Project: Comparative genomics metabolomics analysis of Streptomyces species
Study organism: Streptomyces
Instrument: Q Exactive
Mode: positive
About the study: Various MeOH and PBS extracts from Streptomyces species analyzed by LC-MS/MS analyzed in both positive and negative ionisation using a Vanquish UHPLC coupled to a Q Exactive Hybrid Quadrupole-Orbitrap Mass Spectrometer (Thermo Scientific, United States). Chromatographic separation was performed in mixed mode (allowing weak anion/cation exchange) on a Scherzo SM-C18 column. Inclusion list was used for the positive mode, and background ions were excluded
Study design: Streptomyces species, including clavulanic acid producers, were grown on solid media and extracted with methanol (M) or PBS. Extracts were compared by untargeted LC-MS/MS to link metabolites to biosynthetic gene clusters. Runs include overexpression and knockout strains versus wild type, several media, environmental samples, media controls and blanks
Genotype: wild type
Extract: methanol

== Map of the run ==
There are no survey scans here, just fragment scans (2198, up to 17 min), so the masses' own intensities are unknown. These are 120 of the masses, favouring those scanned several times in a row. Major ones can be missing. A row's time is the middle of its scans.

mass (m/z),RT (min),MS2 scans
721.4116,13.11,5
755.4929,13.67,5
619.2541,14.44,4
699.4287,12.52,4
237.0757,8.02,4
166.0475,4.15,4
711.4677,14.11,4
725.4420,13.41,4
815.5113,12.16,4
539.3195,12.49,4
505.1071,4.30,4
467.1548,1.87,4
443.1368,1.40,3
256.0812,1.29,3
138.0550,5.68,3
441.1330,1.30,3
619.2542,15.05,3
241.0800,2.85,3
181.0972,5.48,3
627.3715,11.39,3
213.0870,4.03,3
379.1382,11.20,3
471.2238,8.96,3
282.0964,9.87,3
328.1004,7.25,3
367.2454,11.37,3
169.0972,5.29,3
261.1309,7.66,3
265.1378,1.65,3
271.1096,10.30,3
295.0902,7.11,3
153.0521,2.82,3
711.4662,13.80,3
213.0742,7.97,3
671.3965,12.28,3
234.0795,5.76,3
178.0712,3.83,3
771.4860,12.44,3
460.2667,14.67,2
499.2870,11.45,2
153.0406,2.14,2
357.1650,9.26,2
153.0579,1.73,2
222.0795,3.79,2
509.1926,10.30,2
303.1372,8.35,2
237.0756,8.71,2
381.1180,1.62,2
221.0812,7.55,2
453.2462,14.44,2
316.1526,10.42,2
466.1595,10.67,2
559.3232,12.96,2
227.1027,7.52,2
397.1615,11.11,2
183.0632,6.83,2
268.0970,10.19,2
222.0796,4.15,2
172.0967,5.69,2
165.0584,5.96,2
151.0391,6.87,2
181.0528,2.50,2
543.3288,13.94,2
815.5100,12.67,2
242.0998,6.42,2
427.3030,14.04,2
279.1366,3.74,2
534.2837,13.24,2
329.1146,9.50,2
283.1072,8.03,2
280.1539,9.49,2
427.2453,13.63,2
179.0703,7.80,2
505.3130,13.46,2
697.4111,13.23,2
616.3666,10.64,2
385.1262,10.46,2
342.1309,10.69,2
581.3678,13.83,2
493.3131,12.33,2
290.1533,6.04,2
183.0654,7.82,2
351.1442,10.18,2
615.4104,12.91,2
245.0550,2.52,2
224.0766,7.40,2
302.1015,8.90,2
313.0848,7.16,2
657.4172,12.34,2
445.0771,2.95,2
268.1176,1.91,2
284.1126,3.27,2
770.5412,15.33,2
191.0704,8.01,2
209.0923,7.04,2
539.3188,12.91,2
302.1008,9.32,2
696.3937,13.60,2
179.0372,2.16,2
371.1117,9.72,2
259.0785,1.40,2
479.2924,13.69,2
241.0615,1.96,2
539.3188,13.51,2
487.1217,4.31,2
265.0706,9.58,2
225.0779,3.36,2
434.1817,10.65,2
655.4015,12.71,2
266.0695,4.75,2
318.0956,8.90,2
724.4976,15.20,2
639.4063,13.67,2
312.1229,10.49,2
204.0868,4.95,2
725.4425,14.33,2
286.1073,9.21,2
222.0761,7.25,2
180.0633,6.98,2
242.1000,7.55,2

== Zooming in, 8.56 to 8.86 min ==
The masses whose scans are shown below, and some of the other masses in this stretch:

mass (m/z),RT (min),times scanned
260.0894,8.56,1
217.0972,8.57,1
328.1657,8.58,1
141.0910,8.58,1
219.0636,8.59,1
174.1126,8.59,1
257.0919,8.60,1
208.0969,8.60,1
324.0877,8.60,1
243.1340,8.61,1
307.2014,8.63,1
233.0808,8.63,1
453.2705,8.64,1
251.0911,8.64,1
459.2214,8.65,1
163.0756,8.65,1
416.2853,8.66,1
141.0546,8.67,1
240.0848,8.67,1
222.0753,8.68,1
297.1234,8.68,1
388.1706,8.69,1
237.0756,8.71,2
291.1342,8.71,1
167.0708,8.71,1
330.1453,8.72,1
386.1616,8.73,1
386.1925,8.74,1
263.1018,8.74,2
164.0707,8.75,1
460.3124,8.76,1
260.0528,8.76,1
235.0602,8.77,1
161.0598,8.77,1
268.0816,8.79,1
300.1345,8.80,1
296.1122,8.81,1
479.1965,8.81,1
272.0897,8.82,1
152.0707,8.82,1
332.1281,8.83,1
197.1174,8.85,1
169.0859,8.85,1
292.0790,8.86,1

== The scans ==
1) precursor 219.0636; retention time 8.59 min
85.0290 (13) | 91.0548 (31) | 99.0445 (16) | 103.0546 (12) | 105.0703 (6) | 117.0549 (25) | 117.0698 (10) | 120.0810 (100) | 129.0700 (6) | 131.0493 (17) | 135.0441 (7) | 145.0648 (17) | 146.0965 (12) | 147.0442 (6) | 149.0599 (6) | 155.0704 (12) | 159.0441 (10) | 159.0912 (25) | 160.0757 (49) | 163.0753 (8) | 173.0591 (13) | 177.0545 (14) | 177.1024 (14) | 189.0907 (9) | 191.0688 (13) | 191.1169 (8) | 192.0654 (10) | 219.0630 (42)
Mass differences fit CO to 191.0688, C2H2O to 177.0545, CH2O2 to 173.0591. Fragments with one fitting formula: 155.0704 C8H11O3+, 129.0700 C10H9+, 117.0698 C9H9+, 117.0549 C5H9O3+, 105.0703 C8H9+, 103.0546 C8H7+, 99.0445 C5H7O2+, 91.0548 C7H7+, 85.0290 C4H5O2+. Often a marker: 91.0548 (benzyl or tropylium); isomers are possible. No formula scored well. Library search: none.

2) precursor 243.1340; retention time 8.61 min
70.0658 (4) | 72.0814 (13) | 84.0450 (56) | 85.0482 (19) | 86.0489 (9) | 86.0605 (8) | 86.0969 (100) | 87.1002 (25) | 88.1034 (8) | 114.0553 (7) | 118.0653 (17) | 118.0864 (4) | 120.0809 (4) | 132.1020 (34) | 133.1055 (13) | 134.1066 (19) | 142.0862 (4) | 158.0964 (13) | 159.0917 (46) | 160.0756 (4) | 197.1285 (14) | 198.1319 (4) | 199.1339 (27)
Ion formula C11H19N2O4+; adduct and structure open. Confidence 0.99.
Peaks:
- 72.0814 C4H10N+
- 84.0450 C4H6NO+
- 86.0605 C4H8NO+
- 86.0969 C5H12N+
- 114.0553 C5H8NO2+
- 118.0653 C8H8N+
- 118.0864 C5H12NO2+
- 132.1020 C6H14NO2+
- 142.0862 C7H12NO2+
- 159.0917 C10H11N2+
- 197.1285 C10H17N2O2+ (loss of CH2O2)

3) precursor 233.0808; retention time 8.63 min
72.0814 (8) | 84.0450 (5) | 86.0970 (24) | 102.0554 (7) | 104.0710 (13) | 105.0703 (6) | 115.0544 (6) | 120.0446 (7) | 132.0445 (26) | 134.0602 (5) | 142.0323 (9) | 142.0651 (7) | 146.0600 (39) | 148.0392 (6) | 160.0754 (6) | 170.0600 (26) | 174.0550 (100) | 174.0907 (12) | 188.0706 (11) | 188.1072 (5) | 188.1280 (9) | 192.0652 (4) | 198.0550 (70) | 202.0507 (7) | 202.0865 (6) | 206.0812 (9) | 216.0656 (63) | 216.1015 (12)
Probably not a sample metabolite as such: calcium adduct ion, CaC7H17N2O4+. Confidence 0.60.

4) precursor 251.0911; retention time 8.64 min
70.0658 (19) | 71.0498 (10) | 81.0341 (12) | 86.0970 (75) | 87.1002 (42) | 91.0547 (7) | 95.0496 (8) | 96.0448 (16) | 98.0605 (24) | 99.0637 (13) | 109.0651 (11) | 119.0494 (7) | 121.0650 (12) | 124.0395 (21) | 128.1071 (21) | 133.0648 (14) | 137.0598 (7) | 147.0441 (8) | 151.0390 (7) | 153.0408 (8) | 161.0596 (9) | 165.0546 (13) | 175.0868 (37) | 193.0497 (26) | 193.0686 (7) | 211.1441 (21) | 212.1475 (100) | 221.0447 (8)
Fragments with one fitting formula: 121.0650 C8H9O+, 109.0651 C7H9O+, 98.0605 C5H8NO+, 96.0448 C5H6NO+, 95.0496 C6H7O+, 91.0547 C7H7+, 86.0970 C5H12N+, 81.0341 C5H5O+, 71.0498 C4H7O+, 70.0658 C4H8N+. Often a marker: 86.0970 (leucine or isoleucine immonium), 70.0658 (proline immonium); isomers are possible. No formula scored well. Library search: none.

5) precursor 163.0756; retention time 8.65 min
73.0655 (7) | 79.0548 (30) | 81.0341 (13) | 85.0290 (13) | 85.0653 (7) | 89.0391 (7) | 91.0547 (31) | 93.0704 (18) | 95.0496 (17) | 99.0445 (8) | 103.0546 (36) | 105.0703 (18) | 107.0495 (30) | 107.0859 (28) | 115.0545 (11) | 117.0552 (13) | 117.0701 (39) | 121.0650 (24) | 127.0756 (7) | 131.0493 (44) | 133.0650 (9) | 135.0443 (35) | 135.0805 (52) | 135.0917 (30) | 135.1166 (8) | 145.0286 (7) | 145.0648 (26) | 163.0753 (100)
Ion formula C10H11O2+; adduct and structure open. Confidence 1.00.
Peaks:
- 79.0548 C6H7+ (loss of C4H4O2)
- 81.0341 C5H5O+ (loss of C5H6O)
- 85.0290 C4H5O2+ (loss of C6H6)
- 89.0391 C7H5+ (loss of C3H6O2)
- 91.0547 C7H7+ (loss of C3H4O2)
- 93.0704 C7H9+ (loss of C3H2O2)
- 95.0496 C6H7O+ (loss of C4H4O)
- 99.0445 C5H7O2+ (loss of C5H4)
- 103.0546 C8H7+ (loss of C2H4O2)
- 105.0703 C8H9+ (loss of C2H2O2)
- 107.0495 C7H7O+ (loss of C3H4O)
- 107.0859 C8H11+ (loss of C2O2)
- 115.0545 C9H7+ (loss of CH4O2)
- 117.0701 C9H9+ (loss of CH2O2)
- 121.0650 C8H9O+ (loss of C2H2O)
- 131.0493 C9H7O+ (loss of CH4O)
- 133.0650 C9H9O+ (loss of CH2O)
- 135.0443 C8H7O2+ (loss of C2H4)
- 135.0805 C9H11O+ (loss of CO)
- 145.0648 C10H9O+ (loss of H2O)

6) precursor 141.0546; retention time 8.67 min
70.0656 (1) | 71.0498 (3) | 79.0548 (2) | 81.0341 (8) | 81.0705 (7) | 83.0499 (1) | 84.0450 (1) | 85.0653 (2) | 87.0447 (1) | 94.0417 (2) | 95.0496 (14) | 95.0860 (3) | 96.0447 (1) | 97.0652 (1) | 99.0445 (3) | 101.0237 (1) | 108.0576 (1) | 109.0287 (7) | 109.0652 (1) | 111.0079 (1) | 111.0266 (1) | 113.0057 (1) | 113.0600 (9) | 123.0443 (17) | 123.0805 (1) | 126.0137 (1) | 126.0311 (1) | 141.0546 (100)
Ion C7H9O3+, likely [M+H]+ of C7H8O3; structure open. Confidence 0.97.
Peaks:
- 71.0498 C4H7O+ (loss of C3H2O2)
- 79.0548 C6H7+ (loss of CH2O3)
- 81.0341 C5H5O+ (loss of C2H4O2)
- 85.0653 C5H9O+ (loss of C2O2)
- 87.0447 C4H7O2+ (loss of C3H2O)
- 95.0496 C6H7O+ (loss of CH2O2)
- 97.0652 C6H9O+ (loss of CO2)
- 99.0445 C5H7O2+ (loss of C2H2O)
- 101.0237 C4H5O3+ (loss of C3H4)
- 109.0287 C6H5O2+ (loss of CH4O)
- 111.0079 C5H3O3+ (loss of C2H6)
- 113.0600 C6H9O2+ (loss of CO)
- 123.0443 C7H7O2+ (loss of H2O)
- 141.0546 C7H9O3+ (precursor)

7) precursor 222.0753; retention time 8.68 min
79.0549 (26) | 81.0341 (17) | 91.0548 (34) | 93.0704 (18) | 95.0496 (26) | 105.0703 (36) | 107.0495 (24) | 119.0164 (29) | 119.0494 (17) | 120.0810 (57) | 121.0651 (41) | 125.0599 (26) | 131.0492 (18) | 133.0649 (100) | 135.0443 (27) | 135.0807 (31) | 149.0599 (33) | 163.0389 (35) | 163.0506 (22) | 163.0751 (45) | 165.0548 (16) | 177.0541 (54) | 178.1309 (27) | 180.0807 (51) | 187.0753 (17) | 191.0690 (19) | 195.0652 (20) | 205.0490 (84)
Mass differences fit NH3 to 205.0490, HCN to 195.0652, CH3NO to 177.0541. Fragments with one fitting formula: 135.0807 C9H11O+, 125.0599 C7H9O2+, 121.0651 C8H9O+, 120.0810 C8H10N+, 107.0495 C7H7O+, 105.0703 C8H9+, 95.0496 C6H7O+, 93.0704 C7H9+, 91.0548 C7H7+, 81.0341 C5H5O+, 79.0549 C6H7+. Often a marker: 120.0810 (phenylalanine immonium), 91.0548 (benzyl or tropylium); isomers are possible. No formula scored well. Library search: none.

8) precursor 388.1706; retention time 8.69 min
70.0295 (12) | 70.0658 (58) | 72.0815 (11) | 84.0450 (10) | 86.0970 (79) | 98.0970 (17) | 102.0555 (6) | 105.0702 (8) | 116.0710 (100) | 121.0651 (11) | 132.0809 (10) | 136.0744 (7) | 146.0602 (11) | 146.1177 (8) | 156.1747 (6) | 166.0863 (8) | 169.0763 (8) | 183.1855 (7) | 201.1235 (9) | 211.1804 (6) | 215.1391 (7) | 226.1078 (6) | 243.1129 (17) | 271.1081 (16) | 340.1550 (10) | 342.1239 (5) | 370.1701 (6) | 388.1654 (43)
Ion C16H26N3O8+, likely [M+H]+ of C16H25N3O8; structure open. This scan alone may not settle the call. Confidence 0.87.
Peaks:
- 70.0295 C3H4NO+
- 70.0658 C4H8N+
- 72.0815 C4H10N+
- 84.0450 C4H6NO+
- 86.0970 C5H12N+
- 98.0970 C6H12N+
- 102.0555 C4H8NO2+
- 105.0702 C8H9+
- 116.0710 C5H10NO2+
- 121.0651 C8H9O+
- 132.0809 C9H10N+
- 146.0602 C9H8NO+
- 146.1177 C7H16NO2+
- 156.1747 C10H22N+
- 166.0863 C9H12NO2+
- 169.0763 C11H9N2+
- 183.1855 C11H23N2+
- 201.1235 C9H17N2O3+
- 211.1804 C12H23N2O+
- 215.1391 C10H19N2O3+
- 226.1078 C11H16NO4+
- 243.1129 C14H15N2O2+
- 271.1081 C15H15N2O3+

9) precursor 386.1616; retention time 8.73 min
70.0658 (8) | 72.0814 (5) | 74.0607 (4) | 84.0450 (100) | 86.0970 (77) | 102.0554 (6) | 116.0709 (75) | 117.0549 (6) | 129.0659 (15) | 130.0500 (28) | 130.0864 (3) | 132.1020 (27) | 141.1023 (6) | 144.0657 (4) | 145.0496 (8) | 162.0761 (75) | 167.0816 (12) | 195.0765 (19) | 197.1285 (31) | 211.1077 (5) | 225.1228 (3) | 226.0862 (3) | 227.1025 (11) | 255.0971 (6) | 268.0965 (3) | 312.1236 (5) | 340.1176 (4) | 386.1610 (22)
Fragments with one fitting formula: 167.0816 C8H11N2O2+, 141.1023 C7H13N2O+, 132.1020 C6H14NO2+, 130.0500 C5H8NO3+, 129.0659 C5H9N2O2+, 117.0549 C5H9O3+, 116.0709 C5H10NO2+, 102.0554 C4H8NO2+, 86.0970 C5H12N+, 84.0450 C4H6NO+, 70.0658 C4H8N+. Often a marker: 86.0970 (leucine or isoleucine immonium), 84.0450 (glutamate or glutamine fragment); isomers are possible. No formula scored well. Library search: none.

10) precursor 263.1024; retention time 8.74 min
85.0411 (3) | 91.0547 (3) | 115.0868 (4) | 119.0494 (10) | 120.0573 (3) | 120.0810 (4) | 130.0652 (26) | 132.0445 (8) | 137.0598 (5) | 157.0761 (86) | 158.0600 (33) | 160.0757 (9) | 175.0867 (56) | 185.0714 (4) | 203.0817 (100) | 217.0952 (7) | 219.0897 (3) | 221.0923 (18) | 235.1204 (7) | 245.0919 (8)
Ion C13H15N2O4+, likely [M+H]+ of C13H14N2O4; structure open. Confidence 0.89.
Peaks:
- 119.0494 C8H7O+
- 120.0810 C8H10N+
- 130.0652 C9H8N+
- 132.0445 C8H6NO+
- 137.0598 C8H9O2+
- 157.0761 C10H9N2+
- 158.0600 C10H8NO+
- 160.0757 C10H10NO+
- 175.0867 C10H11N2O+ (loss of C3H4O3)
- 203.0817 C11H11N2O2+ (loss of C2H4O2)
- 221.0923 C11H13N2O3+ (loss of C2H2O)
- 245.0919 C13H13N2O3+ (loss of H2O)

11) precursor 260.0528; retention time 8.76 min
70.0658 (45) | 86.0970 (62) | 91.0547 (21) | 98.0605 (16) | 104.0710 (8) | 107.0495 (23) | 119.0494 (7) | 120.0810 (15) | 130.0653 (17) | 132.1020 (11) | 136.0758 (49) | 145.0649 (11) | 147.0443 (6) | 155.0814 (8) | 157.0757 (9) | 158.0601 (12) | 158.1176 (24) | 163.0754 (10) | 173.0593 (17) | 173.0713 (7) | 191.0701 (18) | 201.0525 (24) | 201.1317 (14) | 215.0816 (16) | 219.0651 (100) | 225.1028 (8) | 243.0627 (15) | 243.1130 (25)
Ion formula probably C11H11NNaO5+. Another ion of the same compound would help confirm this. Confidence 0.81.
Peaks:
- 70.0658 C4H8N+
- 91.0547 C7H7+
- 98.0605 C5H8NO+
- 107.0495 C7H7O+
- 119.0494 C8H7O+
- 120.0810 C8H10N+
- 130.0653 C9H8N+
- 136.0758 C8H10NO+
- 145.0649 C10H9O+
- 147.0443 C9H7O2+
- 158.0601 C10H8NO+
- 163.0754 C10H11O2+ (loss of CNNaO3)
- 173.0593 C11H9O2+ (loss of H2NNaO3)
- 191.0701 C11H11O3+ (loss of NNaO2)
- 201.0525 C10H10NaO3+ (loss of CHNO2)

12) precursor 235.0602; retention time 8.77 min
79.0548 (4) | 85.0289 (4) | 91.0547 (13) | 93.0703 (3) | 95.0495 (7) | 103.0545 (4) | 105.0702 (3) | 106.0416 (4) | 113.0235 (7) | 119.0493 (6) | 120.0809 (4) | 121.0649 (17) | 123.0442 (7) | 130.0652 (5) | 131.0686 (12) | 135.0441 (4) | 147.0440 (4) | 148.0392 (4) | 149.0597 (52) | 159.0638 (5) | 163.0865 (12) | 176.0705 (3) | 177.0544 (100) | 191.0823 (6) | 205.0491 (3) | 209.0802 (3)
Mass differences fit C3H2O3 to 149.0597. Fragments with one fitting formula: 123.0442 C7H7O2+, 121.0649 C8H9O+, 113.0235 C5H5O3+, 95.0495 C6H7O+, 91.0547 C7H7+. Formula candidates: C10H13F2O2S+ 0.17. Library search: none.

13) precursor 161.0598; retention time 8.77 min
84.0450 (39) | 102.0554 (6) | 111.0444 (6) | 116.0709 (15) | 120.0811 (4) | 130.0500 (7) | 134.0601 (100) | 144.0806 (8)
Ion formula C10H9O2+; adduct and structure open. Another ion of the same compound would help confirm this. Some main peaks are unassigned, so the spectrum may be mixed.

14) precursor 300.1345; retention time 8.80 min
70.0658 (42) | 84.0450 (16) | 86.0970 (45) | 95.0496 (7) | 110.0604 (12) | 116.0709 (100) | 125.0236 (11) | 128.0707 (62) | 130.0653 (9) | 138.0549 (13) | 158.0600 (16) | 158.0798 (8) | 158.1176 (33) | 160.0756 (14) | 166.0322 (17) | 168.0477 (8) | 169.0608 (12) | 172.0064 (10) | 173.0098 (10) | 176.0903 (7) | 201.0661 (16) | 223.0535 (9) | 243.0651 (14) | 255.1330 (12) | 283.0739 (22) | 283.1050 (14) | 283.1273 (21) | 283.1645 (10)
Ion C16H18N3O3+, likely [M+H]+ of C16H17N3O3; structure open. This scan alone may not settle the call. Confidence 0.73.
Peaks:
- 70.0658 C4H8N+
- 84.0450 C4H6NO+
- 86.0970 C5H12N+
- 95.0496 C6H7O+
- 110.0604 C6H8NO+
- 116.0709 C5H10NO2+
- 125.0236 C6H5O3+
- 128.0707 C6H10NO2+
- 130.0653 C9H8N+
- 138.0549 C7H8NO2+
- 158.0600 C10H8NO+
- 160.0756 C10H10NO+
- 169.0608 C7H9N2O3+
- 201.0661 C11H9N2O2+ (loss of C5H9NO)
- 243.0651 C12H9N3O3+•

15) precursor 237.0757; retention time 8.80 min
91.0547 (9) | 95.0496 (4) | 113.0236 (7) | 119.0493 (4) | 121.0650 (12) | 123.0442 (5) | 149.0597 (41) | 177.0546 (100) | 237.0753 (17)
Ion formula C12H13O5+; adduct and structure open. Confidence 1.00.
Peaks:
- 91.0547 C7H7+
- 95.0496 C6H7O+
- 113.0236 C5H5O3+
- 119.0493 C8H7O+
- 121.0650 C8H9O+
- 123.0442 C7H7O2+
- 149.0597 C9H9O2+ (loss of C3H4O3)
- 177.0546 C10H9O3+ (loss of C2H4O2)
- 237.0753 C12H13O5+ (precursor)

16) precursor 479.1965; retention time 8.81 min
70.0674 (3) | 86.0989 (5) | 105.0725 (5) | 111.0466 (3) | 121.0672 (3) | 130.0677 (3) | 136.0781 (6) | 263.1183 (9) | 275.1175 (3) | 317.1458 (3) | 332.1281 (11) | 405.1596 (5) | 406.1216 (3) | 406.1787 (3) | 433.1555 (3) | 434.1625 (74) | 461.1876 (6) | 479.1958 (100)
Formula candidates: C22H31N4O6S+ 0.10. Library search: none.

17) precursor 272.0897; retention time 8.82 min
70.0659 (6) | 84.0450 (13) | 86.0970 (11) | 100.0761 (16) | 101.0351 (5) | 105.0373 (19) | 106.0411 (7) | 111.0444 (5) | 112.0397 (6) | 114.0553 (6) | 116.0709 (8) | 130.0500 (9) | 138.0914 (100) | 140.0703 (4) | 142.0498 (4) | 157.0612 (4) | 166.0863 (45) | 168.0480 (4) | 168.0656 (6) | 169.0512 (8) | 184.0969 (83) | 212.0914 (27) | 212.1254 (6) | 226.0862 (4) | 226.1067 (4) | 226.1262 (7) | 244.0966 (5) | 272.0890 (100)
Fragments with one fitting formula: 169.0512 C9H5N4+, 168.0656 C8H10NO3+, 138.0914 C8H12NO+, 130.0500 C5H8NO3+, 116.0709 C5H10NO2+, 114.0553 C5H8NO2+, 112.0397 C5H6NO2+, 111.0444 C6H7O2+, 100.0761 C5H10NO+, 86.0970 C5H12N+, 84.0450 C4H6NO+, 70.0659 C4H8N+. Formula candidates: C13H15NNaO4+ 0.18. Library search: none.

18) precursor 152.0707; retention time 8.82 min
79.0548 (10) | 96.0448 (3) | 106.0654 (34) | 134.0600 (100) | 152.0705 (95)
Ion C8H10NO2+, likely [M+H]+ of C8H9NO2; structure open. Confidence 0.81.
Peaks:
- 79.0548 C6H7+ (loss of C2H3NO2)
- 106.0654 C7H8N+ (loss of CH2O2)
- 134.0600 C8H8NO+ (loss of H2O)
- 152.0705 C8H10NO2+ (precursor)

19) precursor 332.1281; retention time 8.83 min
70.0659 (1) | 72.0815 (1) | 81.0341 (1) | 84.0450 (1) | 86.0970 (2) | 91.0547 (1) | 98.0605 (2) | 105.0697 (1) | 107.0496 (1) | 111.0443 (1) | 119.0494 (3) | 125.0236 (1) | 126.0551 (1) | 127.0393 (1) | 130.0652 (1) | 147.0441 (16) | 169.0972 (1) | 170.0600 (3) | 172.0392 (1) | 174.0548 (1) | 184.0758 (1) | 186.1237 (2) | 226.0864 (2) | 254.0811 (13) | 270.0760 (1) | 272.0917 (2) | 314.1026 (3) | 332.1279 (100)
Ion C21H18NO3+, likely [M+H]+ of C21H17NO3; structure open. Confidence 0.71.
Peaks:
- 70.0659 C4H8N+
- 81.0341 C5H5O+
- 84.0450 C4H6NO+
- 91.0547 C7H7+
- 98.0605 C5H8NO+
- 105.0697 C8H9+
- 107.0496 C7H7O+
- 111.0443 C6H7O2+
- 119.0494 C8H7O+
- 125.0236 C6H5O3+
- 126.0551 C6H8NO2+
- 127.0393 C6H7O3+
- 130.0652 C9H8N+
- 147.0441 C9H7O2+
- 170.0600 C11H8NO+
- 172.0392 C10H6NO2+
- 174.0548 C10H8NO2+
- 184.0758 C12H10NO+
- 226.0864 C14H12NO2+
- 254.0811 C15H12NO3+ (loss of C6H6)
- 332.1279 C21H18NO3+ (precursor)

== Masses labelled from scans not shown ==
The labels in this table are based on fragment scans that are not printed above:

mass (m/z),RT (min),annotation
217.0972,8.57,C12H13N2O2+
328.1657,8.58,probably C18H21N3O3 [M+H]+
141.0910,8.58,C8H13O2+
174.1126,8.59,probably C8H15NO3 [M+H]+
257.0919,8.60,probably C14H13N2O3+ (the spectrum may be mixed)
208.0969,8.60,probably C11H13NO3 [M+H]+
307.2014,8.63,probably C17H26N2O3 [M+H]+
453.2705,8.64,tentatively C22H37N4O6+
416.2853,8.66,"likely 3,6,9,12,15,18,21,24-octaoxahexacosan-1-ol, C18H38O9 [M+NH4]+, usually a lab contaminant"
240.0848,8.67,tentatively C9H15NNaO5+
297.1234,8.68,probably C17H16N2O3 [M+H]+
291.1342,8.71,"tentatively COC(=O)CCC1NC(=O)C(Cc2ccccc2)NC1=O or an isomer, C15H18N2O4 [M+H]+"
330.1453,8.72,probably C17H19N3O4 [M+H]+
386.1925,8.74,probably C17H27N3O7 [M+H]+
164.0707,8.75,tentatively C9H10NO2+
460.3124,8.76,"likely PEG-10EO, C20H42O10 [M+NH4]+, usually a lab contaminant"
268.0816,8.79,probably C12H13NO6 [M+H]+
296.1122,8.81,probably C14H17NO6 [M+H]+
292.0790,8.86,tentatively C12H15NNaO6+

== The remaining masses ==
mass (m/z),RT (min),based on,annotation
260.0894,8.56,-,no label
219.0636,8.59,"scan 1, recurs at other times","no label (perhaps background, or a peak's tail)"
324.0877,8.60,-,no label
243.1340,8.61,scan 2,C11H19N2O4+
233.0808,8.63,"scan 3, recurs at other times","probably a calcium adduct ion (perhaps background, or a peak's tail)"
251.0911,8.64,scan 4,no label
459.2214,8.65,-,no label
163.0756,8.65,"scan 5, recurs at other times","C10H11O2+ (perhaps background, or a peak's tail)"
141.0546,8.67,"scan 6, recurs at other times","probably C7H8O3 [M+H]+ (perhaps background, or a peak's tail)"
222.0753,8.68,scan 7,no label
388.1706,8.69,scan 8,probably C16H25N3O8 [M+H]+
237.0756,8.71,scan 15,C12H13O5+
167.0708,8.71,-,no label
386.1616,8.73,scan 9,no label
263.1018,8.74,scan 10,probably C13H14N2O4 [M+H]+
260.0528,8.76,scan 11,tentatively C11H11NNaO5+
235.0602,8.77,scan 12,no label
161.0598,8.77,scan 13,probably C10H9O2+ (the spectrum may be mixed)
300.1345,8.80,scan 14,probably C16H17N3O3 [M+H]+
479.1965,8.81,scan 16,no label
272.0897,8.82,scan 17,no label
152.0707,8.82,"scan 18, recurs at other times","probably C8H9NO2 [M+H]+ (perhaps background, or a peak's tail)"
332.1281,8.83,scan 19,probably C21H17NO3 [M+H]+
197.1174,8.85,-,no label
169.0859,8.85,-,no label